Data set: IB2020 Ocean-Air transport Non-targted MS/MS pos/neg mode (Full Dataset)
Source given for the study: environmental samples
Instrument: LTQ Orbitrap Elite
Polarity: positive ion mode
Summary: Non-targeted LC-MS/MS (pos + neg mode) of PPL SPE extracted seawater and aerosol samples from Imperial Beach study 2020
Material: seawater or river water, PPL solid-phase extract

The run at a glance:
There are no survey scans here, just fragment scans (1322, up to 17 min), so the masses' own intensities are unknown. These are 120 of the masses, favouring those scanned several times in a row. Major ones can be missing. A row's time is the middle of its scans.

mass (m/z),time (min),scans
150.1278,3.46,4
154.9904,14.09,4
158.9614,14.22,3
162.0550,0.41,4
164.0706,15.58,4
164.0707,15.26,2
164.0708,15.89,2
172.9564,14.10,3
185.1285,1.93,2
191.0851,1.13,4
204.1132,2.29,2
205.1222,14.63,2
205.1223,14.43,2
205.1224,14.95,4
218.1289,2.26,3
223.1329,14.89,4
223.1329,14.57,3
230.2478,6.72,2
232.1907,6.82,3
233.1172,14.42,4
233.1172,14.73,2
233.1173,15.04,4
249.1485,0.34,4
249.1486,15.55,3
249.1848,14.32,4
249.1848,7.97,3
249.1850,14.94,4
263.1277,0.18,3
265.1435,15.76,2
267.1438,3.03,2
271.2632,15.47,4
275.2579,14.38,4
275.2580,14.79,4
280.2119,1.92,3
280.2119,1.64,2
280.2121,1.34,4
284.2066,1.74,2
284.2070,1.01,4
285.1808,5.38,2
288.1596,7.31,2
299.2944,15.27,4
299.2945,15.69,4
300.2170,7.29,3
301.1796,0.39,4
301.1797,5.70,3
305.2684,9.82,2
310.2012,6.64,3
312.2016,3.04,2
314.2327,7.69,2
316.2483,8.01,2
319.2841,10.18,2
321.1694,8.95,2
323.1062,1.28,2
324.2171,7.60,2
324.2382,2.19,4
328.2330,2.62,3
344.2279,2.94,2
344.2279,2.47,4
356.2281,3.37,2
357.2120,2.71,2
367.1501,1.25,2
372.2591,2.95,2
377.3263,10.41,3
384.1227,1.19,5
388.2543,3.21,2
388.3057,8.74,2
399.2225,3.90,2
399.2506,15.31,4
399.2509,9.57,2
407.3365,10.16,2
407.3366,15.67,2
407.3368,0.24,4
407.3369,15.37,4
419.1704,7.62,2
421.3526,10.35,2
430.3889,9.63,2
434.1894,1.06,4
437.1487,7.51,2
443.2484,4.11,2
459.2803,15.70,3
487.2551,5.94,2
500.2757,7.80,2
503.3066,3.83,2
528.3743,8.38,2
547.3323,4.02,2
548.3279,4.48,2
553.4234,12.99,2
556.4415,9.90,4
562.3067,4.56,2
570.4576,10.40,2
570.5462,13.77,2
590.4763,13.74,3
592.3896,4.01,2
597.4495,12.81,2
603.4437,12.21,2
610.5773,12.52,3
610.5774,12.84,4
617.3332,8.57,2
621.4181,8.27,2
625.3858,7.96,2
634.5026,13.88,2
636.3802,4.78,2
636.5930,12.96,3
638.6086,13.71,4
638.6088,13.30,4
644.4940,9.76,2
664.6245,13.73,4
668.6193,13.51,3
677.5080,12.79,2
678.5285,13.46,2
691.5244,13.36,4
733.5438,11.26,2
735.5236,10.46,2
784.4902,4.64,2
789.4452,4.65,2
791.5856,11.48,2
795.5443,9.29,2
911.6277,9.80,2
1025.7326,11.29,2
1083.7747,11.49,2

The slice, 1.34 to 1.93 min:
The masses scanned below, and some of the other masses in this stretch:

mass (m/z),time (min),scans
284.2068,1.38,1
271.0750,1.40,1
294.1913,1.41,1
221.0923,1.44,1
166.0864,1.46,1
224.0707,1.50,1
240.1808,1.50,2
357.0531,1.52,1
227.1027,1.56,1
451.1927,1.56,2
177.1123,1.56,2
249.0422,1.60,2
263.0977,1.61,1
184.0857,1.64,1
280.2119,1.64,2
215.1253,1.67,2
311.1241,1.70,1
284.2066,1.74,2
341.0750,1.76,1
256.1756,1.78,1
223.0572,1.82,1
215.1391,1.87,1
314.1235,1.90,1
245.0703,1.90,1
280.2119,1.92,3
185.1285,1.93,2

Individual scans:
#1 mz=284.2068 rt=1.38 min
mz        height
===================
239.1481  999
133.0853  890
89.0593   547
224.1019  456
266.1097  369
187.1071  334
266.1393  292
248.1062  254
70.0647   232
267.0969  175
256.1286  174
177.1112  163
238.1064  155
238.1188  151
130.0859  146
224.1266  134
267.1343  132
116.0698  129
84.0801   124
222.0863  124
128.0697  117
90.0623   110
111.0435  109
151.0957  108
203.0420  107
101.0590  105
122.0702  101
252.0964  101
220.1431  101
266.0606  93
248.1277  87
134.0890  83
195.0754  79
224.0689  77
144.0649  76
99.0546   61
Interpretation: Composition C12H30NO6+; not identified further. Confidence 0.96. Likely class: Organooxygen compounds. This scan alone may not settle the call.
Annotated peaks: 89.0593 C4H9O2+ | 101.0590 C5H9O2+ | 111.0435 C6H7O2+ | 133.0853 C6H13O3+ | 151.0957 C6H15O4+ | 239.1481 C10H23O6+ loss of C2H7N

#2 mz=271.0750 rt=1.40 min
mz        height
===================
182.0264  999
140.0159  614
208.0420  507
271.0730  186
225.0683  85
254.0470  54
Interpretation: Likely 3-(Cystein-S-yl)paracetamol, CC(=O)Nc1ccc(O)c(SCC(N)C(=O)O)c1 (C11H14N2O4S, [M+H]+). Confidence 0.75. Likely class: Carboxylic acids and derivatives.
Annotated peaks: 140.0159 C6H6NOS+ | 182.0264 C8H8NO2S+ from *Sc1cc(NC(C)=O)ccc1O | 208.0420 C10H10NO2S+ loss of CH5NO2 | 225.0683 C10H13N2O2S+ loss of CH2O2 | 254.0470 C11H12NO4S+ loss of NH3 | 271.0730 C11H15N2O4S+ precursor
Structure candidates for C11H14N2O4S [M+H]+, most likely first: 3-(Cystein-S-yl)paracetamol, CC(=O)Nc1ccc(O)c(SCC(N)C(=O)O)c1: 75% | something else: 25%

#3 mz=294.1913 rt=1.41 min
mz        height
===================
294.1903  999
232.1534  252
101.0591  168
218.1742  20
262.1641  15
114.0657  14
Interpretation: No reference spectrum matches. Formula candidates: C13H28NO6+ 0.79. Assuming C13H28NO6+: assigned ions: 262.1641 C12H24NO5+, 232.1534 C11H22NO4+, 218.1742 C11H24NO3+, 101.0591 C5H9O2+.

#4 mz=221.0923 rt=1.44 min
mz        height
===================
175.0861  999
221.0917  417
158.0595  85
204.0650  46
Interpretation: [M+H]+ of C11H12N2O3; best candidate, uncertain: Oxindolylalanine, NC(CC1C(=O)Nc2ccccc21)C(=O)O. Confidence 0.63.
Annotated peaks: 158.0595 C10H8NO+ loss of CH5NO2 | 175.0861 C10H11N2O+ loss of CH2O2 | 204.0650 C11H10NO3+ loss of NH3 | 221.0917 C11H13N2O3+ precursor
Structure candidates for C11H12N2O3 [M+H]+, most likely first: Oxindolylalanine, NC(CC1C(=O)Nc2ccccc21)C(=O)O: 63% | O=C(O)C1CC2c3ccccc3NOC2N1: 4% | 2-(3-amino-2-oxo-3,4-dihydro-1H-quinolin-4-yl)acetic acid, NC1C(=O)Nc2ccccc2C1CC(=O)O: 4% | O=C(O)C1CC2(O)c3ccccc3NC2N1: 3% | something else: 26%

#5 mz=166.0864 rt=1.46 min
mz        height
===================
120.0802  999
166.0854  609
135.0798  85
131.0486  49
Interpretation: Likely Phenylalanine, NC(Cc1ccccc1)C(=O)O (C9H11NO2, [M+H]+). Confidence 0.75.
Annotated peaks: 120.0802 C8H10N+ phenylalanine immonium | 131.0486 C9H7O+ loss of H2O + NH3 | 166.0854 C9H12NO2+ precursor
Structure candidates for C9H11NO2 [M+H]+, most likely first: Phenylalanine, NC(Cc1ccccc1)C(=O)O: 75% | something else: 25%

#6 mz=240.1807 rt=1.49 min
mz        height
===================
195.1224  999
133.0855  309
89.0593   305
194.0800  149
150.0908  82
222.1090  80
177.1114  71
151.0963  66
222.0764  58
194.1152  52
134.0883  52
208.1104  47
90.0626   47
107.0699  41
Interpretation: C10H26NO5+; most likely C10H22O5 as [M+NH4]+. No structure assigned. Confidence 0.78. Likely class: Organooxygen compounds. This scan alone may not settle the call.
Annotated peaks: 89.0593 C4H9O2+ | 107.0699 C4H11O3+ | 151.0963 C6H15O4+ loss of C4H11NO | 177.1114 C8H17O4+ | 195.1224 C8H19O5+ loss of C2H7N
Structure candidates for C10H22O5 [M+NH4]+, most likely first: 3,6,9,12-Tetraoxatetradecan-1-ol, CCOCCOCCOCCOCCO: 35% | something else: 65%

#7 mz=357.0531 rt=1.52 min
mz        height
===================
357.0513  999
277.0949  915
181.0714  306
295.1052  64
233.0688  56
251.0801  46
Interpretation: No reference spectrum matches. Formula: undetermined. Losses from the precursor: SO3 to 277.0949.

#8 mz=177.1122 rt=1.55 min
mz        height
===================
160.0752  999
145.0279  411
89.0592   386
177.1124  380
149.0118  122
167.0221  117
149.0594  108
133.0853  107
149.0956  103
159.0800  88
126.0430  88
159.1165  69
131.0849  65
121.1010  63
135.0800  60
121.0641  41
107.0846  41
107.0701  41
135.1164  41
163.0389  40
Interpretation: Tentative composition C8H17O4+.

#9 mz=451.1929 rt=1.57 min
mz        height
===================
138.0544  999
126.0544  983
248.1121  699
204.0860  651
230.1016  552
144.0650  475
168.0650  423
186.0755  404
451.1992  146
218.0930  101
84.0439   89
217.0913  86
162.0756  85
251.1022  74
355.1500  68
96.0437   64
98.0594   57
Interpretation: Tentative composition C18H31N2O11+. Confidence 0.69.
Annotated peaks: 84.0439 C4H6NO+ | 96.0437 C5H6NO+ | 98.0594 C5H8NO+ | 126.0544 C6H8NO2+ | 138.0544 C7H8NO2+ | 144.0650 C6H10NO3+ | 162.0756 C6H12NO4+ | 168.0650 C8H10NO3+ | 186.0755 C8H12NO4+ | 204.0860 C8H14NO5+ | 218.0930 C13H14O3+• | 230.1016 C10H16NO5+ | 248.1121 C10H18NO6+

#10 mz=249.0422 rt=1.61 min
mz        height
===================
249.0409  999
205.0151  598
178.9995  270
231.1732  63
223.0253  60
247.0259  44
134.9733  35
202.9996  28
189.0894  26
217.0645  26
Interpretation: Probably not a sample metabolite as such: iron adduct ion, FeC8H17O5+. Confidence 0.78.

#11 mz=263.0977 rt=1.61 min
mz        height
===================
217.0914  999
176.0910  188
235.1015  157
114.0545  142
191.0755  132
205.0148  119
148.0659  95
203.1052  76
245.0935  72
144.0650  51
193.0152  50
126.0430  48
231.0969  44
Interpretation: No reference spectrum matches. Formula: undetermined. Losses from the precursor: CO to 235.1015, CH2O2 to 217.0914.

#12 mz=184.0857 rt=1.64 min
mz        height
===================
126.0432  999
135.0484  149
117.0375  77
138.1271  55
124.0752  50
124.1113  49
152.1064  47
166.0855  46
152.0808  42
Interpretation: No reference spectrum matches. Formula: undetermined. By mass alone: 124.0752 C7H10NO+.

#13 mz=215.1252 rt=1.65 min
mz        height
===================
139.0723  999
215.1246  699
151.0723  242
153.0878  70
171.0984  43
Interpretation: Tentatively 2-N,4-N-bis(methoxymethyl)-1,3,5-triazine-2,4,6-triamine, COCNc1nc(N)nc(NCOC)n1 or a related isomer (C7H14N6O2, [M+H]+). Confidence 0.51.

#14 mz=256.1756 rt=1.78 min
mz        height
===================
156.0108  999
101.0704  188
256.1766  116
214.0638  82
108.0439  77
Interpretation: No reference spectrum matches. Formula: undetermined. By mass alone: 101.0704 C4H9N2O+.

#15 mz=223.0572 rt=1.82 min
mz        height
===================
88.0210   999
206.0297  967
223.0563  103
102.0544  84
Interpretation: [M+H]+ of C7H14N2O2S2; best candidate, uncertain: 2-amino-4-(dimethylcarbamothioylsulfanyl)butanoic acid, CN(C)C(=S)SCCC(N)C(=O)O. Confidence 0.54. Likely class: Carboxylic acids and derivatives.
Annotated peaks: 88.0210 C3H6NS+ | 102.0544 C4H8NO2+ | 206.0297 C7H12NO2S2+ loss of NH3 | 223.0563 C7H15N2O2S2+ precursor
Structure candidates for C7H14N2O2S2 [M+H]+, most likely first: 2-amino-4-(dimethylcarbamothioylsulfanyl)butanoic acid, CN(C)C(=S)SCCC(N)C(=O)O: 54% | something else: 46%

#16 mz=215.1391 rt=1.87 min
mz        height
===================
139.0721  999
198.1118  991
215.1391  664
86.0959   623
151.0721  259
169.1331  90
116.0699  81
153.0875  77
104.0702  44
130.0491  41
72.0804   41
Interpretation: C10H19N2O3+; most likely C10H18N2O3 as [M+H]+. No structure assigned. Confidence 0.94. Likely class: Carboxylic acids and derivatives.
Annotated peaks: 72.0804 C4H10N+ | 86.0959 C5H12N+ | 104.0702 C4H10NO2+ | 116.0699 C5H10NO2+ loss of C5H9NO | 130.0491 C5H8NO3+ loss of C5H11N | 169.1331 C9H17N2O+ loss of CH2O2 | 198.1118 C10H16NO3+ loss of NH3 | 215.1391 C10H19N2O3+ precursor
Structure candidates for C10H18N2O3 [M+H]+, most likely first: 2-amino-5-oxo-5-piperidin-1-ylpentanoic acid, NC(CCC(=O)N1CCCCC1)C(=O)O (in silico): 13% | something else: 87%

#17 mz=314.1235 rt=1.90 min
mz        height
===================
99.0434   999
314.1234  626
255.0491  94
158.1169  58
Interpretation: Tentative composition C14H20NO7+. Confidence 0.64.
Annotated peaks: 99.0434 C5H7O2+ | 158.1169 C8H16NO2+ | 255.0491 C11H11O7+ loss of C3H9N | 314.1234 C14H20NO7+ precursor

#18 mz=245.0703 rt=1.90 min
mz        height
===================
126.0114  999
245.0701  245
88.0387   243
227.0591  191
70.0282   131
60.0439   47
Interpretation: [M+H]+ of C8H12N4O3S; best candidate, uncertain: CON=C(C(=O)NCCO)c1csc(N)n1. Confidence 0.53.
Annotated peaks: 60.0439 C2H6NO+ | 70.0282 C3H4NO+ | 88.0387 C3H6NO2+ | 126.0114 C4H4N3S+ | 227.0591 C8H11N4O2S+ loss of H2O | 245.0701 C8H13N4O3S+ precursor
Structure candidates for C8H12N4O3S [M+H]+, most likely first: CON=C(C(=O)NCCO)c1csc(N)n1: 53% | something else: 47%

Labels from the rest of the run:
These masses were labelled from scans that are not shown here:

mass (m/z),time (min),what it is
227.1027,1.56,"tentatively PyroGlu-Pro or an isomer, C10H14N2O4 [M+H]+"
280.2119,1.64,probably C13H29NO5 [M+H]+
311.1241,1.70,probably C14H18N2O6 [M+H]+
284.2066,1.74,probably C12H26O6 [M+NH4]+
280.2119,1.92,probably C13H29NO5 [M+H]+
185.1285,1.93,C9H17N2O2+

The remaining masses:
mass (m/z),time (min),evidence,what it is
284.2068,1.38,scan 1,probably C12H30NO6+
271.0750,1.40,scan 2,"likely 3-(Cystein-S-yl)paracetamol, C11H14N2O4S [M+H]+"
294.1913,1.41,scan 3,unknown
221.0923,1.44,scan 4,"tentatively Oxindolylalanine, C11H12N2O3 [M+H]+"
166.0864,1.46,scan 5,"likely Phenylalanine, C9H11NO2 [M+H]+"
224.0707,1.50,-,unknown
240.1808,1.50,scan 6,probably C10H22O5 [M+NH4]+
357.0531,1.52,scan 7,unknown
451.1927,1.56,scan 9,tentatively C18H31N2O11+
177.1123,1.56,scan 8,tentatively C8H17O4+
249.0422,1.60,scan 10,probably an iron adduct ion
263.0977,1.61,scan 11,unknown
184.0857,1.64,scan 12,unknown
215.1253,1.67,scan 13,"tentatively 2-N,4-N-bis(methoxymethyl)-1,3,5-triazine-2,4,6-triamine or an isomer, C7H14N6O2 [M+H]+, usually a lab contaminant"
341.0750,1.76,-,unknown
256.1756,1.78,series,"likely a PEG-type polymer or detergent, one of a series with steps of C2H4O"
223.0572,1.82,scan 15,"tentatively 2-amino-4-(dimethylcarbamothioylsulfanyl)butanoic acid, C7H14N2O2S2 [M+H]+"
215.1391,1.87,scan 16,probably C10H18N2O3 [M+H]+
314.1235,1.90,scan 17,tentatively C14H20NO7+
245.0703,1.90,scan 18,"tentatively CON=C(C(=O)NCCO)c1csc(N)n1, C8H12N4O3S [M+H]+"